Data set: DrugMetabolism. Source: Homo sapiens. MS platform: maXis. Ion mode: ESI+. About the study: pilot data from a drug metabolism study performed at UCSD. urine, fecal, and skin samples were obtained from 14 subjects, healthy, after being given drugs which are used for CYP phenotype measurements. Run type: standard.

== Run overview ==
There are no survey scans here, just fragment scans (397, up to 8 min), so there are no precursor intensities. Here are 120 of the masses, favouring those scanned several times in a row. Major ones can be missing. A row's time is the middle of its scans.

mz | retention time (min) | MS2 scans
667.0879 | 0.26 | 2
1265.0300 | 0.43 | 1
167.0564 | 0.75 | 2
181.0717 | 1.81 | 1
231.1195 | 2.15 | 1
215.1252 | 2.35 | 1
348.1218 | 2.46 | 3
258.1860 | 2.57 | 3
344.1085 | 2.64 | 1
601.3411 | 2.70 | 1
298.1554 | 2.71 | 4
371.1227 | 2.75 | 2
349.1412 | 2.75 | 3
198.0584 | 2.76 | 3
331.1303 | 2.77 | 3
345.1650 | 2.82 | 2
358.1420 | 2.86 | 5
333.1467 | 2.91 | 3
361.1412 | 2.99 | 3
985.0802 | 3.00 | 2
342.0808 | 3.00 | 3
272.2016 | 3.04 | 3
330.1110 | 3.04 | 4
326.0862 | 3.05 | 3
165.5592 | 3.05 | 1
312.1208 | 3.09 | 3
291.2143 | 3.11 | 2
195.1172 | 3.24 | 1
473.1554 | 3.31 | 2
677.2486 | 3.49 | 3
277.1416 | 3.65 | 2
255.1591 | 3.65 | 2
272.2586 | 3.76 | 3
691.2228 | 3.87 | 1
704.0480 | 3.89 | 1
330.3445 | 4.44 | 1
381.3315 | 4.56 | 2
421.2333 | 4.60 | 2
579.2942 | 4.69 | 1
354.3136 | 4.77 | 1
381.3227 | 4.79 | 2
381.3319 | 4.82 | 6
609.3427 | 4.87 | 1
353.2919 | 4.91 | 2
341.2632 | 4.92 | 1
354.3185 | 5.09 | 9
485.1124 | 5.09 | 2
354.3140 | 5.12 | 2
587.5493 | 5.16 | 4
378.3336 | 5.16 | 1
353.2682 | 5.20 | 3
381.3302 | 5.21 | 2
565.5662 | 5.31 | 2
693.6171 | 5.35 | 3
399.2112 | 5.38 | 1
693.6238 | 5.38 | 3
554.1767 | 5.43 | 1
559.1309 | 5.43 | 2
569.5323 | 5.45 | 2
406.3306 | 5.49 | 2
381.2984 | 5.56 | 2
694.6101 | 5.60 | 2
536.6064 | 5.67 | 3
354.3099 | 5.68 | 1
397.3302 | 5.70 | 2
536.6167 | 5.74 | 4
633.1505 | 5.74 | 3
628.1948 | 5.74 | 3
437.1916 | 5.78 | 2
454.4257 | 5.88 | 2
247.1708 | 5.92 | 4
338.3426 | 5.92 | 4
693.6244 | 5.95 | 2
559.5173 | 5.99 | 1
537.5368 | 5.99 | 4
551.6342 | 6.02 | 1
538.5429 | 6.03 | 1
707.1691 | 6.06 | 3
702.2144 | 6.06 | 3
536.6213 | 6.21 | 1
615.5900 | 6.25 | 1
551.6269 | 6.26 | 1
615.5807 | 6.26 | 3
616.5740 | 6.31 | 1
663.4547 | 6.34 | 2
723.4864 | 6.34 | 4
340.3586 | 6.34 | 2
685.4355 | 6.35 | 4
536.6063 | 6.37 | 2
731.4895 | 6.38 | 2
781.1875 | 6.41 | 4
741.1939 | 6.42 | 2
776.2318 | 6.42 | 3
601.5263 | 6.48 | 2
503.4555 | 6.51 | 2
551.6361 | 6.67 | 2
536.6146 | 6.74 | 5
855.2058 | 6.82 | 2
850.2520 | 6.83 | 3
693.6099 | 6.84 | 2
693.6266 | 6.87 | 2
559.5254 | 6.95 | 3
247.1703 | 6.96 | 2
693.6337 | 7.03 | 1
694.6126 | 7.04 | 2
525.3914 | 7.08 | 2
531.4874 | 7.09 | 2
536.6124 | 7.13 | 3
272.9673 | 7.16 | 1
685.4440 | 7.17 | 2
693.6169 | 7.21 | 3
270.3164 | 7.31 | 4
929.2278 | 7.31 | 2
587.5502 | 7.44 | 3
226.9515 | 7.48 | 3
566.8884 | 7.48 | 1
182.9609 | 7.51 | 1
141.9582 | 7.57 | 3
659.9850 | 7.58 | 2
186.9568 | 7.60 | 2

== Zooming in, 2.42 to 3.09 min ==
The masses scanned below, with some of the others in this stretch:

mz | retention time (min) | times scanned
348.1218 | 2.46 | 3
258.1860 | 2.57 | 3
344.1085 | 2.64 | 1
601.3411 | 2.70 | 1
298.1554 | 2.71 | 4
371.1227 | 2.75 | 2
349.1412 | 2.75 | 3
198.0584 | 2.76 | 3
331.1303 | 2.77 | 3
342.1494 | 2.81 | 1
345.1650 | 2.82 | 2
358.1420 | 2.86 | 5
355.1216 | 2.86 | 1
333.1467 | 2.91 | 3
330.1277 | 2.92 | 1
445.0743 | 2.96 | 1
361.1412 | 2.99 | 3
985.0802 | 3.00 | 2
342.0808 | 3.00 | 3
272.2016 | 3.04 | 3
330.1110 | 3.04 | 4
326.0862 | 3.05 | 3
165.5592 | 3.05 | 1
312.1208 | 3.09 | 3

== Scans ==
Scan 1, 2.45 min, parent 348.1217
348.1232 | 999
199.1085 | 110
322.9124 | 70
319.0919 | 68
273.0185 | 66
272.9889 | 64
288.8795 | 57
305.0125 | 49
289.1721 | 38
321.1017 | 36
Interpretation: Ion formula probably C21H18NO4+. A better scan would help confirm this.

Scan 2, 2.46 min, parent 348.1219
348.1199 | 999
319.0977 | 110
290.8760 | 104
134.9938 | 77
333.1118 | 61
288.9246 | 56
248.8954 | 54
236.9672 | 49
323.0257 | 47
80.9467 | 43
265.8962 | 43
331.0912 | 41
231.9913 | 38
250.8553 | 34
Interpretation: Ion formula probably C21H18NO4+. A better scan would help confirm this.

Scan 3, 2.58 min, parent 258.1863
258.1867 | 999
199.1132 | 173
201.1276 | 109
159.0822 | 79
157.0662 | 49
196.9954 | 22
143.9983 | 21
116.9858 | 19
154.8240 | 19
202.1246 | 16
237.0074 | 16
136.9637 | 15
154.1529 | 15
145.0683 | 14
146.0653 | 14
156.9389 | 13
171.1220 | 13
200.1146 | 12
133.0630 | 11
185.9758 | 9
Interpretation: Composition C17H24NO+; not identified further. A better scan would help confirm this.

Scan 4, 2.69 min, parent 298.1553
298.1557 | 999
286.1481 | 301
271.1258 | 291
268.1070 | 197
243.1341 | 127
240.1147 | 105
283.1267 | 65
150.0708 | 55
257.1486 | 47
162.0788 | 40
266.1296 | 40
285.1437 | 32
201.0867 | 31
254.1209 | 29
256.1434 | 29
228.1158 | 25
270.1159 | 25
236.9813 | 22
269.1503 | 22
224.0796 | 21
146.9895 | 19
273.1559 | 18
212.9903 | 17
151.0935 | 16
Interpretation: Ion formula probably C17H20N3O2+. A better scan would help confirm this.

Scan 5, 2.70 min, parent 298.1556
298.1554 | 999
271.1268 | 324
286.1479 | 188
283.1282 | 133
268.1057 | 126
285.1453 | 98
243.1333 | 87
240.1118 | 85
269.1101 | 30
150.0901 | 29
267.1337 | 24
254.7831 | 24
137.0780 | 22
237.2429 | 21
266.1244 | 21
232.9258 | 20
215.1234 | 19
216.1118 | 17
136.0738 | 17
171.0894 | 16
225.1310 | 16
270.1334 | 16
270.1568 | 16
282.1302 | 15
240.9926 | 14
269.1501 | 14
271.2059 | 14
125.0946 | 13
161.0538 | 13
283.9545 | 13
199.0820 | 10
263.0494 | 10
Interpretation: C17H20N3O2+; most likely C17H19N3O2 as [M+H]+. No structure assigned. A better scan would help confirm this. Estimated probability 0.74.
Annotated peaks:
136.0738 = C8H10NO+
150.0901 = C9H12NO+
171.0894 = C11H11N2+
216.1118 = C12H14N3O+ (loss of C5H6O)
240.1118 = C14H14N3O+ (loss of C3H6O)
268.1057 = C15H14N3O2+ (loss of C2H6)
270.1568 = C16H20N3O+ (loss of CO)
298.1554 = precursor

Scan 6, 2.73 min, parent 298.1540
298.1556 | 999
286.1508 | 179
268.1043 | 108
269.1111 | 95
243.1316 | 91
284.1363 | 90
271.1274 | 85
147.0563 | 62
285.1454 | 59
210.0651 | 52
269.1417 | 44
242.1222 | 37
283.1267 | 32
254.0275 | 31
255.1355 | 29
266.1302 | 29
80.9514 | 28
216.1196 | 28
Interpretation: C17H20N3O2+; most likely C17H19N3O2 as [M+H]+. No structure assigned. A better scan would help confirm this. Estimated probability 0.75.
Annotated peaks:
147.0563 = C8H7N2O+
210.0651 = C12H8N3O+ (loss of C5H12O)
266.1302 = C16H16N3O+ (loss of CH4O)
268.1043 = C15H14N3O2+ (loss of C2H6)
284.1363 = C16H18N3O2+ (loss of CH2)
298.1556 = precursor

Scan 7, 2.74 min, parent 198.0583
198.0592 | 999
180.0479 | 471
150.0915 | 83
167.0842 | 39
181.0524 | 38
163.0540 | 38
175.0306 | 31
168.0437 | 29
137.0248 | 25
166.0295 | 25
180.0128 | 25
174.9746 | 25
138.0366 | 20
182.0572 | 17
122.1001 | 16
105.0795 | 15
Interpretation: C9H12NO2S+; most likely C9H11NO2S as [M+H]+. No structure assigned. A better scan would help confirm this. Estimated probability 0.76.
Annotated peaks:
138.0366 = C7H8NS+ (loss of C2H4O2)
150.0915 = C9H12NO+ (loss of OS)
180.0479 = C9H10NOS+ (loss of H2O)
198.0592 = precursor

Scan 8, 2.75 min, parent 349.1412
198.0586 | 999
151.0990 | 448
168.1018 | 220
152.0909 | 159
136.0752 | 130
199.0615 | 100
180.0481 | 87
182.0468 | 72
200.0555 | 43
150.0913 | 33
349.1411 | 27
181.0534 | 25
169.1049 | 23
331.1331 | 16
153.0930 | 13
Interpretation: Ion formula probably C20H22NaO4+. This ion alone may not settle the call. Some main peaks are unassigned, so the spectrum may be mixed.

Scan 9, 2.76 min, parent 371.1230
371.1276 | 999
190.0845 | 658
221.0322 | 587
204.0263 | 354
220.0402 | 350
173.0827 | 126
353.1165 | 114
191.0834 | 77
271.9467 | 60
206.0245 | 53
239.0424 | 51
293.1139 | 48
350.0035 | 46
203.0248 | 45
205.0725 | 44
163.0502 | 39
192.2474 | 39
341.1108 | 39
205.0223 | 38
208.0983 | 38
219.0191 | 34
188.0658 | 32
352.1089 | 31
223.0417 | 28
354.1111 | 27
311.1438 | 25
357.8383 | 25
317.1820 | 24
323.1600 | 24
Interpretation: Candidate ion formulas, none certain: C19H19N2O6+, score 0.35.

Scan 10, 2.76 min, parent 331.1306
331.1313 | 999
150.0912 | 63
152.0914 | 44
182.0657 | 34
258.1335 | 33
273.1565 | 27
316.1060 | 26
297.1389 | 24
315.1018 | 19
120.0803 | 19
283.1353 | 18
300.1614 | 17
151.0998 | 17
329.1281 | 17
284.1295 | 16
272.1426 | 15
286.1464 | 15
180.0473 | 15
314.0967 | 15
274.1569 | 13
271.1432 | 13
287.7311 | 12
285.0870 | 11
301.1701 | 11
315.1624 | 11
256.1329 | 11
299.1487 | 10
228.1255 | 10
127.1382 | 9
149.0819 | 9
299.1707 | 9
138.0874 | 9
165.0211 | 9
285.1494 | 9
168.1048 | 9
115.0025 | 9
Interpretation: Mass differences fit C2H6O to 285.0870. Small ions: 115.0025 C4H3O4+.

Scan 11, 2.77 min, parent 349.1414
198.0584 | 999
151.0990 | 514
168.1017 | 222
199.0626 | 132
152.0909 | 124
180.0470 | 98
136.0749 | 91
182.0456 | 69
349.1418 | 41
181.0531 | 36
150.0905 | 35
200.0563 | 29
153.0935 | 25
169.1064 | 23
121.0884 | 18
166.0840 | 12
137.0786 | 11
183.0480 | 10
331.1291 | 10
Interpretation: Ion formula probably C20H22NaO4+. This ion alone may not settle the call. Some main peaks are unassigned, so the spectrum may be mixed.

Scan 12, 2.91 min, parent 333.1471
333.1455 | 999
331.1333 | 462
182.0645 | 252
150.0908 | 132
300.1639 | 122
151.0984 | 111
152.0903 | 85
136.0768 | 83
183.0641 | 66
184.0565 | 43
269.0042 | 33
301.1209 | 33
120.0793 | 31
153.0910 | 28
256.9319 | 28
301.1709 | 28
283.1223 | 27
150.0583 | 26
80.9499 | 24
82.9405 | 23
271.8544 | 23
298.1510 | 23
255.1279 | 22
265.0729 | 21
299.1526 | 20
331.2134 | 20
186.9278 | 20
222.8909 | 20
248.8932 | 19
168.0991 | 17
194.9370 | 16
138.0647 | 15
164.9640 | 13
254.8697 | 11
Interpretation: Candidate ion formulas, none certain: C14H25N2O5S+, score 0.09.

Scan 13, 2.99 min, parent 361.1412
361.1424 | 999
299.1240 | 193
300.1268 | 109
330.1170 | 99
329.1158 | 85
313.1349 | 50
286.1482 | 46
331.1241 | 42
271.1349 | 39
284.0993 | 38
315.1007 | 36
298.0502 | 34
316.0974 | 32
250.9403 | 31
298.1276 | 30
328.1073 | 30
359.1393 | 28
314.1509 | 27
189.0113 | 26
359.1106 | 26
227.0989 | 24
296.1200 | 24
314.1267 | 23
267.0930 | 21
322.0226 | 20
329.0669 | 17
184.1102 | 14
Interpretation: Mass differences fit CH4O to 329.1158, C2H6O to 315.1007, CH4S to 313.1349.

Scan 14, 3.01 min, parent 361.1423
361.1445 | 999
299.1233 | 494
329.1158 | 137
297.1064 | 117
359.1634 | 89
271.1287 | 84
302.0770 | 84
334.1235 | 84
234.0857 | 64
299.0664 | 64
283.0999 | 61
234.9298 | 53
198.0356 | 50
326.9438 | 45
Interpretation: Mass differences fit CH4O to 329.1158. Candidate ion formulas, none certain: C15H25N2O6S+, score 0.11.

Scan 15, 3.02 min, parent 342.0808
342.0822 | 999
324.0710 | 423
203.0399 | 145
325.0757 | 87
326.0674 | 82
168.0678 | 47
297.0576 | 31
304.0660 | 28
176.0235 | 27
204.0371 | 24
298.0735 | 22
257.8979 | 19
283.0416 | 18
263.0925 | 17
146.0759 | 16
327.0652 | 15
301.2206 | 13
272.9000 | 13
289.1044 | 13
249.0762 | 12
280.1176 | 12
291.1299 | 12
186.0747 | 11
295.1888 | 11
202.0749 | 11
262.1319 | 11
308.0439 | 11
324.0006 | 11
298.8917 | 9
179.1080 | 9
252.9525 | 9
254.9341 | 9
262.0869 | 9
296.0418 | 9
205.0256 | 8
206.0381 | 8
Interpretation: [M+H]+ of C18H13ClFN3O, probably alpha-Hydroxymidazolam, OCc1ncc2n1-c1ccc(Cl)cc1C(c1ccccc1F)=NC2. Estimated probability 0.75. Likely class: Benzodiazepines.
Candidates for C18H13ClFN3O [M+H]+, with the chance of each:
alpha-Hydroxymidazolam, OCc1ncc2n1-c1ccc(Cl)cc1C(c1ccccc1F)=NC2, p=75%
4-hydroxymidazolam, Cc1ncc2n1-c1ccc(Cl)cc1C(c1ccccc1F)=NC2O, p=12%
OCc1cn2c(n1)CN=C(c1ccccc1F)c1cc(Cl)ccc1-2, p=4%
other, p=9%
Annotated peaks:
283.0416 = C16H9ClFN2+ (loss of C2H5NO)
297.0576 = C17H11ClFN2+ (loss of CH3NO)
298.0735 = C16H13ClN3O+ (loss of C2HF)
304.0660 = C15H12ClFN3O+ (loss of C3H2)
324.0710 = C18H12ClFN3+ (loss of H2O)
342.0822 = precursor

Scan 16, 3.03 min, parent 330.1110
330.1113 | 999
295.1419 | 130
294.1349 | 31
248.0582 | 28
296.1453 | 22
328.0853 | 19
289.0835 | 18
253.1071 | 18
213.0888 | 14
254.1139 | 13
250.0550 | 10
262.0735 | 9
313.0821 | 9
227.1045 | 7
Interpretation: Ion formula probably C16H17ClN5O+. Estimated probability 0.63.
Annotated peaks:
248.0582 = C12H11ClN3O+ (loss of C4H6N2)
253.1071 = C14H13N4O+ (loss of C2H4ClN)
262.0735 = C13H13ClN3O+ (loss of C3H4N2)
289.0835 = C14H14ClN4O+ (loss of C2H3N)
294.1349 = C16H16N5O+ (loss of HCl)
313.0821 = C16H14ClN4O+ (loss of NH3)
330.1113 = precursor

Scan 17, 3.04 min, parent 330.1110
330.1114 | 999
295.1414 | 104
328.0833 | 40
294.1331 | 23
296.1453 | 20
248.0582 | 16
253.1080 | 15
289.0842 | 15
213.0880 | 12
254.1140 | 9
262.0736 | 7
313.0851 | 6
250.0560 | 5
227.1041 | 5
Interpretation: C16H17ClN5O+; most likely C16H16ClN5O as [M+H]+. No structure assigned. Estimated probability 0.75.
Annotated peaks:
248.0582 = C12H11ClN3O+ (loss of C4H6N2)
253.1080 = C14H13N4O+ (loss of C2H4ClN)
262.0736 = C13H13ClN3O+ (loss of C3H4N2)
289.0842 = C14H14ClN4O+ (loss of C2H3N)
294.1331 = C16H16N5O+ (loss of HCl)
313.0851 = C16H14ClN4O+ (loss of NH3)
330.1114 = precursor

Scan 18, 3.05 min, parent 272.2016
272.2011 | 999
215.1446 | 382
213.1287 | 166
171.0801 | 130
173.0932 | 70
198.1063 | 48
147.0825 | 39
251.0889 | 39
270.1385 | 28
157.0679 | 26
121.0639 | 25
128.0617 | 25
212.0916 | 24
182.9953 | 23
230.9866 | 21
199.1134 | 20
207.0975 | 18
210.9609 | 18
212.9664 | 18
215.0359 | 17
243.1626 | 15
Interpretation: Composition C18H26NO+; not identified further. A better scan would help confirm this.

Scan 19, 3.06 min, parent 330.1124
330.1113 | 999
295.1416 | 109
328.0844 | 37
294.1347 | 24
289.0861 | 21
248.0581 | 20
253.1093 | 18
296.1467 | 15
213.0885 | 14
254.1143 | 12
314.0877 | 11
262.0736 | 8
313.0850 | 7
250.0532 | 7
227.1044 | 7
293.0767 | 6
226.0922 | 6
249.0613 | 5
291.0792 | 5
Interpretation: C16H17ClN5O+; most likely C16H16ClN5O as [M+H]+. No structure assigned. Estimated probability 0.74.
Annotated peaks:
248.0581 = C12H11ClN3O+ (loss of C4H6N2)
253.1093 = C14H13N4O+ (loss of C2H4ClN)
262.0736 = C13H13ClN3O+ (loss of C3H4N2)
289.0861 = C14H14ClN4O+ (loss of C2H3N)
294.1347 = C16H16N5O+ (loss of HCl)
313.0850 = C16H14ClN4O+ (loss of NH3)
330.1113 = precursor

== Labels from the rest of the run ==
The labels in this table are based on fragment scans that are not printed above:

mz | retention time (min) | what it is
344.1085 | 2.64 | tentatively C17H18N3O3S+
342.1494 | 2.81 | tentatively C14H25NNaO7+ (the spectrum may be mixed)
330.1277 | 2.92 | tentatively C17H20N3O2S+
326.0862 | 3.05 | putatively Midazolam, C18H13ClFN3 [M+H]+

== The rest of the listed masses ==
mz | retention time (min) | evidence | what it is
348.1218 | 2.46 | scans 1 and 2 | tentatively C21H18NO4+
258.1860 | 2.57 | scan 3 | probably C17H24NO+
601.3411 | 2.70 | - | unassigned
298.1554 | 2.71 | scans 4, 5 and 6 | probably C17H19N3O2 [M+H]+
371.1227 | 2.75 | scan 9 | unassigned
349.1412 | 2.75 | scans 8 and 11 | tentatively C20H22NaO4+ (the spectrum may be mixed)
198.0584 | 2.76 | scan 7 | probably C9H11NO2S [M+H]+
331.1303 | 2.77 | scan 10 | unassigned
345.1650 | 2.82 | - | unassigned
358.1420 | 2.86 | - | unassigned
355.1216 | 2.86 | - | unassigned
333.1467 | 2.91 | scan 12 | unassigned
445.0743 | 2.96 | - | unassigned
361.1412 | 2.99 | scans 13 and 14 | unassigned
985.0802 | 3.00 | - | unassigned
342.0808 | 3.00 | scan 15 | likely alpha-Hydroxymidazolam, C18H13ClFN3O [M+H]+
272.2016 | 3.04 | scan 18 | probably C18H26NO+
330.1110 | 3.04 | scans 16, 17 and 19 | probably C16H16ClN5O [M+H]+
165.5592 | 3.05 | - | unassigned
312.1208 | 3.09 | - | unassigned